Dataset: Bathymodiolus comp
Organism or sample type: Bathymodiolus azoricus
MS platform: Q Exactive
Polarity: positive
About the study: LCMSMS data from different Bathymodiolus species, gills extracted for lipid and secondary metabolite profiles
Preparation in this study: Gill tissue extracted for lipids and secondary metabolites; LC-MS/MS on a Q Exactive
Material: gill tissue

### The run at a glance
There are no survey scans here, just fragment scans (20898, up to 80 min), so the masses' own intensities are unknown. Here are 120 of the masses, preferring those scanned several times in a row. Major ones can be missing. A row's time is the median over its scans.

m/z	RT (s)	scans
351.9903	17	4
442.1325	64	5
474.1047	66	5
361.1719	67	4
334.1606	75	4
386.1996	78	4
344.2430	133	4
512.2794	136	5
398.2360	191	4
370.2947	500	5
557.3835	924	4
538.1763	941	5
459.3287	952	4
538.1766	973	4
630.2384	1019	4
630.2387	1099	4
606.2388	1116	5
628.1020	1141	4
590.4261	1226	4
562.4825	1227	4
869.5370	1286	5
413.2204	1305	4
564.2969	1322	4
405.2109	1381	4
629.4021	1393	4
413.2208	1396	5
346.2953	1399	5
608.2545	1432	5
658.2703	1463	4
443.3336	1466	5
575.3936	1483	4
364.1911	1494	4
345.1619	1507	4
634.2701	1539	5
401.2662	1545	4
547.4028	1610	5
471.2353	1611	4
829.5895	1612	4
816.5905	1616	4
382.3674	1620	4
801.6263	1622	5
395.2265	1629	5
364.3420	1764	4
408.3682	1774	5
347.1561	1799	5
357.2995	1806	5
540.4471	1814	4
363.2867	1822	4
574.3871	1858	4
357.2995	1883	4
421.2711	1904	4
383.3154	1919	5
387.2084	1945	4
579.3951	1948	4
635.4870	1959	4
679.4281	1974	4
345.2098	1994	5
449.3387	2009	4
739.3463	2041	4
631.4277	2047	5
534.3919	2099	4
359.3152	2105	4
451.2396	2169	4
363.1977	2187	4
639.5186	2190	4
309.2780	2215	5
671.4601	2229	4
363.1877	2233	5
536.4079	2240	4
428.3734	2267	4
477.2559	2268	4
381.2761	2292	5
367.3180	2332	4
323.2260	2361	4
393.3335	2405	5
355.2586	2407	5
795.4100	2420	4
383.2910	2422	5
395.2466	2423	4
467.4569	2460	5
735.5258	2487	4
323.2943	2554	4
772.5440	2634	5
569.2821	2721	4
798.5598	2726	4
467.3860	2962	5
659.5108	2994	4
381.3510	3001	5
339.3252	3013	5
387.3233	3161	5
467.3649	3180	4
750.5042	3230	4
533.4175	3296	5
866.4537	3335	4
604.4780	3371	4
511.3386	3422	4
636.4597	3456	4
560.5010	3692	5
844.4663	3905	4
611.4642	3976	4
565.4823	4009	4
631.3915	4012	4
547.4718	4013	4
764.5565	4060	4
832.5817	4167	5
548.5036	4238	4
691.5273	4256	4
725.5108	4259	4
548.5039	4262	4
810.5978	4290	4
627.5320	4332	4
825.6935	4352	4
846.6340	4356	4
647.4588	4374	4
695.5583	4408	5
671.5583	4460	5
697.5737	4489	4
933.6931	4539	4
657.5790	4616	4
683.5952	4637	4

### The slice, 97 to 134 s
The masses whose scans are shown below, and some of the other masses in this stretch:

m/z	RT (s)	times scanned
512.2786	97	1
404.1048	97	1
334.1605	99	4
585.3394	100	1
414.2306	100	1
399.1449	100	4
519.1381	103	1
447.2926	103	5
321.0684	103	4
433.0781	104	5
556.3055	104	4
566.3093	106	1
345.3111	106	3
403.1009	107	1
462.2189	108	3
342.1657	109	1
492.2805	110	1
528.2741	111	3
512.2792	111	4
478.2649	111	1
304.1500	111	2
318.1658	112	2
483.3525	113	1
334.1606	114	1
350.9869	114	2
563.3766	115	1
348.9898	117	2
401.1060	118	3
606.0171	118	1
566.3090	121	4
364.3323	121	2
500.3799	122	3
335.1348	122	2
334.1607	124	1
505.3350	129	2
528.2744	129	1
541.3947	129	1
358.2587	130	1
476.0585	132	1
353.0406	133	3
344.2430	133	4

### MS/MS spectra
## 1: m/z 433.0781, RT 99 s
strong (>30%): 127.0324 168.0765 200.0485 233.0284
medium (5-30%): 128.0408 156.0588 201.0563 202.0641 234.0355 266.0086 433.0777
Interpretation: Likely formula C14H20N6O4S3 ([M+H]+, ion C14H21N6O4S3+). Confidence 0.88.
Candidates for C14H20N6O4S3 [M+H]+, with the chance of each:
  Cn1cnc(SSSc2ncn(C)c2CC(N)C(=O)O)c1CC(N)C(=O)O (in silico), p=0.19
  none of these, p=0.81

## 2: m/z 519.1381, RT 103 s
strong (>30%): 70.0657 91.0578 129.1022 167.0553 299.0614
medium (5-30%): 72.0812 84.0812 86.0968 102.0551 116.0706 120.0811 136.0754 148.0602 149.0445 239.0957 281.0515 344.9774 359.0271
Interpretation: Low-mass fragments fit 116.0706 C5H10NO2+, 86.0968 C5H12N+, 84.0812 C5H10N+, 72.0812 C4H10N+, 70.0657 C4H8N+. No confident formula. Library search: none.

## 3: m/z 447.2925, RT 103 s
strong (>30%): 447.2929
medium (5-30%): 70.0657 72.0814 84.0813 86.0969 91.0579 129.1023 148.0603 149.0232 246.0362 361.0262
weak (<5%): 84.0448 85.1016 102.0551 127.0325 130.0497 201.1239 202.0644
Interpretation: Low-mass fragments fit 129.1023 C6H13N2O+, 86.0969 C5H12N+, 84.0813 C5H10N+, 72.0814 C4H10N+, 70.0657 C4H8N+. No confident formula. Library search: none.

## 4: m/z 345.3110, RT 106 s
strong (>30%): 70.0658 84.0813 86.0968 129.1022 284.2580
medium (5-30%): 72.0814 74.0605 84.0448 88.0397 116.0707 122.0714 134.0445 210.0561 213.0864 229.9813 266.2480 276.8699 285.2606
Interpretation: Tentative composition C19H41N2O3+. Confidence 0.77.

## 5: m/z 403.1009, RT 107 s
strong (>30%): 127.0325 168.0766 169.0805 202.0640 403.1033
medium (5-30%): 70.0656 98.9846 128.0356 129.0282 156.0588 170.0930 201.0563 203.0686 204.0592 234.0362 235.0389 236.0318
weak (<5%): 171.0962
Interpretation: Low-mass fragments fit 170.0930 C7H12N3O2+, 168.0766 C7H10N3O2+, 70.0656 C4H8N+. No confident formula. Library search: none.

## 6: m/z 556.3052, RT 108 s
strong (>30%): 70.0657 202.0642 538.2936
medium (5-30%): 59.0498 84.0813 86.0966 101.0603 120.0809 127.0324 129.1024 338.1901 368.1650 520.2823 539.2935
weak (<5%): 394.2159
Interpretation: Low-mass fragments fit 101.0603 C5H9O2+, 86.0966 C5H12N+, 84.0813 C5H10N+, 70.0657 C4H8N+, 59.0498 C3H7O+. Candidate ion formulas, none certain: C27H46N3O7S+, score 0.12. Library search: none.

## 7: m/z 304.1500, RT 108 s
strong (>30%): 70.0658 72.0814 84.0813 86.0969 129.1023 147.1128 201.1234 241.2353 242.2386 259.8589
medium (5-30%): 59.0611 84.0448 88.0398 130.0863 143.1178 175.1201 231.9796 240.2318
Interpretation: Likely formula C12H21N3O6 ([M+H]+, ion C12H22N3O6+). Confidence 0.96.

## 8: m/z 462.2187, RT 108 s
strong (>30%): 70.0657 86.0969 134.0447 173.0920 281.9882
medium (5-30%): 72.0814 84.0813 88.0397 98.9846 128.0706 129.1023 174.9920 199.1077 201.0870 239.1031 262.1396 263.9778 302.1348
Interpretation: Likely formula C18H31N5O9 ([M+H]+, ion C18H32N5O9+). Confidence 0.94. Likely class: Carboxylic acids and derivatives.
Candidates for C18H31N5O9 [M+H]+, with the chance of each:
  Ala-gamma-Glu-meso-Dap-Ala, CC(N)C(=O)NC(CCC(=O)NC(CCCC(N)C(=O)O)C(=O)NC(C)C(=O)O)C(=O)O, p=0.49
  none of these, p=0.51

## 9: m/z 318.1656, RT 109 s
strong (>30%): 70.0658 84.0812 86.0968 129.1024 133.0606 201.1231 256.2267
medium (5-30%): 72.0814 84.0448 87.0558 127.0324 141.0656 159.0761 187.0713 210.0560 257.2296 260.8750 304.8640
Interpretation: Likely formula C13H23N3O6 ([M+H]+, ion C13H24N3O6+). Confidence 0.99.

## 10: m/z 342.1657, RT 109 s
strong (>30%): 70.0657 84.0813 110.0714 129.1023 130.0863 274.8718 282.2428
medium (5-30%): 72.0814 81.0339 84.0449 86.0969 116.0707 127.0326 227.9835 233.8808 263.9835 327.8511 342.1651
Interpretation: Low-mass fragments fit 129.1023 C6H13N2O+, 110.0714 C5H8N3+, 86.0969 C5H12N+, 84.0813 C5H10N+, 70.0657 C4H8N+. Candidate ion formulas, none certain: C15H24N3O6+, score 0.22. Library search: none.

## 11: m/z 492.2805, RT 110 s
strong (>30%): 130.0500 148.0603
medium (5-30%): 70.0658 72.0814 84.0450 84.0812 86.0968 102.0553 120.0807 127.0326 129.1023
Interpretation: Low-mass fragments fit 130.0500 C5H8NO3+, 102.0553 C4H8NO2+, 86.0968 C5H12N+, 84.0450 C4H6NO+, 70.0658 C4H8N+. No confident formula. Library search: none.

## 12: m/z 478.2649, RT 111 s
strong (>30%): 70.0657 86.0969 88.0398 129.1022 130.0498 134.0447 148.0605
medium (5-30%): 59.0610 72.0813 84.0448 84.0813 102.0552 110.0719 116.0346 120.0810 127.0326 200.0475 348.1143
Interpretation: Low-mass fragments fit 130.0498 C5H8NO3+, 88.0398 C3H6NO2+, 86.0969 C5H12N+, 84.0813 C5H10N+, 70.0657 C4H8N+. No confident formula. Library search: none.

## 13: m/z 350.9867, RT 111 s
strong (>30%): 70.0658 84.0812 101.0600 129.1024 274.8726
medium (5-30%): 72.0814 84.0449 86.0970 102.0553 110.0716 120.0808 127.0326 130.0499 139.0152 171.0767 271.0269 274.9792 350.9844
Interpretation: Low-mass fragments fit 129.1024 C6H13N2O+, 101.0600 C5H9O2+, 86.0970 C5H12N+, 84.0812 C5H10N+, 70.0658 C4H8N+. No confident formula. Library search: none.

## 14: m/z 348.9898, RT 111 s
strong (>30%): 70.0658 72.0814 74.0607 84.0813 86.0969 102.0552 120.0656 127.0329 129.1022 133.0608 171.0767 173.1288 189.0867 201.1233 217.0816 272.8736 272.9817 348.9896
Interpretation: Low-mass fragments fit 86.0969 C5H12N+, 84.0813 C5H10N+, 74.0607 C3H8NO+, 72.0814 C4H10N+, 70.0658 C4H8N+. No confident formula. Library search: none.

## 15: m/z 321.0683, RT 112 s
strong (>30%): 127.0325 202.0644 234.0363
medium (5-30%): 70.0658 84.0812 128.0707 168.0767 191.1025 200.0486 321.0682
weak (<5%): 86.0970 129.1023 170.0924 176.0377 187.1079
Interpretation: Likely formula C10H16N4O4S2 ([M+H]+, ion C10H17N4O4S2+). Confidence 0.88. Likely class: Carboxylic acids and derivatives.
Candidates for C10H16N4O4S2 [M+H]+, with the chance of each:
  Cn1cnc(SSCC(N)C(=O)O)c1CC(N)C(=O)O (in silico), p=0.21
  none of these, p=0.79

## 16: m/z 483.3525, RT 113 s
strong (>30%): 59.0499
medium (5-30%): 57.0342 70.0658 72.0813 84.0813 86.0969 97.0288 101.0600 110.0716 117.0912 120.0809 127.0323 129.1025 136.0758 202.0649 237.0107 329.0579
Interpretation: Low-mass fragments fit 117.0912 C6H13O2+, 101.0600 C5H9O2+, 97.0288 C5H5O2+, 70.0658 C4H8N+, 59.0499 C3H7O+. No confident formula. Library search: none.

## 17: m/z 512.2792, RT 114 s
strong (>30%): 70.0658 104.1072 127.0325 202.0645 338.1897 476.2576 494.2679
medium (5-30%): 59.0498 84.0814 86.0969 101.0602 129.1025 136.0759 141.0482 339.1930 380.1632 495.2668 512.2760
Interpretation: Low-mass fragments fit 104.1072 C5H14NO+, 86.0969 C5H12N+, 84.0814 C5H10N+, 70.0658 C4H8N+, 59.0498 C3H7O+. Candidate ion formulas, none certain: C25H42N3O6S+, score 0.60. Top candidate: [M+H]+ of C25H41N3O6S. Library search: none.

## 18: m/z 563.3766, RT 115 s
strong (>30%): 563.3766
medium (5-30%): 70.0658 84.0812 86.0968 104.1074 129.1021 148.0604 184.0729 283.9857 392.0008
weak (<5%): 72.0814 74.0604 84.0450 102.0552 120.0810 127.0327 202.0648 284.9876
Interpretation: Low-mass fragments fit 104.1074 C5H14NO+, 86.0968 C5H12N+, 84.0812 C5H10N+, 72.0814 C4H10N+, 70.0658 C4H8N+. No confident formula. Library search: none.

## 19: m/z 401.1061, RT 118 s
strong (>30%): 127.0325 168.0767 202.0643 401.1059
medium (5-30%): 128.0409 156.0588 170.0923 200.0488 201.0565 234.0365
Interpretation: Likely formula C14H20N6O4S2 ([M+H]+, ion C14H21N6O4S2+). Confidence 0.95. Likely class: Carboxylic acids and derivatives.
Candidates for C14H20N6O4S2 [M+H]+, with the chance of each:
  ovothiol A disulfide, Cn1cnc(SSc2ncn(C)c2CC(N)C(=O)O)c1CC(N)C(=O)O, p=0.44
  Cn1cnc(CC(N)C(=O)O)c1SSc1c(CC(N)C(=O)O)ncn1C, p=0.14
  none of these, p=0.42

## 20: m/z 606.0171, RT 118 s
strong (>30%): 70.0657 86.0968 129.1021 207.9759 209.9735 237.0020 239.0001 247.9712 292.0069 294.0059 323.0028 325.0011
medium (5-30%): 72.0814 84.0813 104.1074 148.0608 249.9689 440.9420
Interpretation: Low-mass fragments fit 148.0608 C5H10NO4+, 104.1074 C5H14NO+, 86.0968 C5H12N+, 84.0813 C5H10N+, 70.0657 C4H8N+. No confident formula. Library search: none.

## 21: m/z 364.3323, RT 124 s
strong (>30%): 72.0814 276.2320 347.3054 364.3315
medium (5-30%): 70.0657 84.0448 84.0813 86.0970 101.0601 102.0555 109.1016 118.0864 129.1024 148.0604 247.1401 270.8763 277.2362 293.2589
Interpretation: Likely formula C22H41N3O ([M+H]+, ion C22H42N3O+). Confidence 0.96.
Candidates for C22H41N3O [M+H]+, with the chance of each:
  CC(C)=CCCC(C)=CCCC(C)=CC(=O)NCCCNCCCCN (in silico), p=0.10
  CC(C)=CCCC(C)=CCCC(C)=CC(=O)NCCCCNCCCN (in silico), p=0.04
  none of these, p=0.86

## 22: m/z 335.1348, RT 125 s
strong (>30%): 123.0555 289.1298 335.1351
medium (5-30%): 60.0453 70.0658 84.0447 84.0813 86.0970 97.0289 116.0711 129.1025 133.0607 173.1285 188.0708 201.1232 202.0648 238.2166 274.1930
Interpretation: Precursor loses CH2O2 to 289.1298. Low-mass fragments fit 129.1025 C6H13N2O+, 123.0555 C6H7N2O+, 97.0289 C5H5O2+, 84.0813 C5H10N+, 70.0658 C4H8N+. Candidate ion formulas, none certain: C15H19N4O5+, score 0.65. Top candidate: [M+H]+ of C15H18N4O5. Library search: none.

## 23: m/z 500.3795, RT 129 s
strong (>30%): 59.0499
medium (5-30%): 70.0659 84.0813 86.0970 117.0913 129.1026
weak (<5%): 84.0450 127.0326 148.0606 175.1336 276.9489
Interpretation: The ion is C24H54NO9+. Confidence 0.95.

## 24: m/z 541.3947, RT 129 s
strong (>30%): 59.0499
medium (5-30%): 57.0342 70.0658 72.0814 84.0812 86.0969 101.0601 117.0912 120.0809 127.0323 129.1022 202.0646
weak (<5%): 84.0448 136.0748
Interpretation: Low-mass fragments fit 117.0912 C6H13O2+, 101.0601 C5H9O2+, 86.0969 C5H12N+, 70.0658 C4H8N+, 59.0499 C3H7O+. No confident formula. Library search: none.

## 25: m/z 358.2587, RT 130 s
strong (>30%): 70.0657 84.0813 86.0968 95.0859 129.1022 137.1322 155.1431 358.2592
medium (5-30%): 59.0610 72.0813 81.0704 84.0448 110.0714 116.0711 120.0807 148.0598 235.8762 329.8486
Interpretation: The ion is C19H36NO5+. A better scan would help confirm this. Confidence 0.94.

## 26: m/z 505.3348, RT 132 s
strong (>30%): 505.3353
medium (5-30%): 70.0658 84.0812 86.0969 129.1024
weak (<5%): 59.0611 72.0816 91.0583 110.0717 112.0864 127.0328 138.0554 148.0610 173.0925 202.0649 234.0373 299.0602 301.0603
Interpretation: Low-mass fragments fit 148.0610 C5H10NO4+, 129.1024 C6H13N2O+, 86.0969 C5H12N+, 84.0812 C5H10N+, 70.0658 C4H8N+. No confident formula. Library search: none.

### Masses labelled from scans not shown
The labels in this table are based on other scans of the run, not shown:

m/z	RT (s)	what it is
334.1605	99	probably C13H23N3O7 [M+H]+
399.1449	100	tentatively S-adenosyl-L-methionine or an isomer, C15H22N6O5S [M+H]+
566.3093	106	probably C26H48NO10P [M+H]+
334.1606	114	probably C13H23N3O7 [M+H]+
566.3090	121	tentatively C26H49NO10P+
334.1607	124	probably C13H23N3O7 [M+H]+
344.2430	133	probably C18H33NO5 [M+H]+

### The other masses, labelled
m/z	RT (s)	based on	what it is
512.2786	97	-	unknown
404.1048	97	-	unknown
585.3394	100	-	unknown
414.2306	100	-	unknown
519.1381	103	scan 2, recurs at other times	unknown (perhaps background, or a peak's tail)
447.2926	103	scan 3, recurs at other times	unknown (perhaps background, or a peak's tail)
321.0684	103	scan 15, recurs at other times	probably C10H16N4O4S2 [M+H]+ (perhaps background, or a peak's tail)
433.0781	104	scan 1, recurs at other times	probably C14H20N6O4S3 [M+H]+ (perhaps background, or a peak's tail)
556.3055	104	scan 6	unknown
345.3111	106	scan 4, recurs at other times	tentatively C19H41N2O3+ (perhaps background, or a peak's tail)
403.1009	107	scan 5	unknown
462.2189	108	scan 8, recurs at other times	probably C18H31N5O9 [M+H]+ (perhaps background, or a peak's tail)
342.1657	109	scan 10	unknown
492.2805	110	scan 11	unknown
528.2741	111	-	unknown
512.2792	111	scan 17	unknown
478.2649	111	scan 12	unknown
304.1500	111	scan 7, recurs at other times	probably C12H21N3O6 [M+H]+ (perhaps background, or a peak's tail)
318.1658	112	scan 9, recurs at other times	probably C13H23N3O6 [M+H]+ (perhaps background, or a peak's tail)
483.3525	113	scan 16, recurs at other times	unknown (perhaps background, or a peak's tail)
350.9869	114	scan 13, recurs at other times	unknown (perhaps background, or a peak's tail)
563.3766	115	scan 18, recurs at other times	unknown (perhaps background, or a peak's tail)
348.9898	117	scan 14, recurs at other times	unknown (perhaps background, or a peak's tail)
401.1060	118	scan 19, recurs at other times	probably C14H20N6O4S2 [M+H]+ (perhaps background, or a peak's tail)
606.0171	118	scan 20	unknown
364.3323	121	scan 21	probably C22H41N3O [M+H]+
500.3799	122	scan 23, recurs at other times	C24H54NO9+ (perhaps background, or a peak's tail)
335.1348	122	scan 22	unknown
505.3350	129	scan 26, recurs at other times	unknown (perhaps background, or a peak's tail)
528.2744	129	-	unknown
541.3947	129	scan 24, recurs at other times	unknown (perhaps background, or a peak's tail)
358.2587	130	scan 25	probably C19H36NO5+
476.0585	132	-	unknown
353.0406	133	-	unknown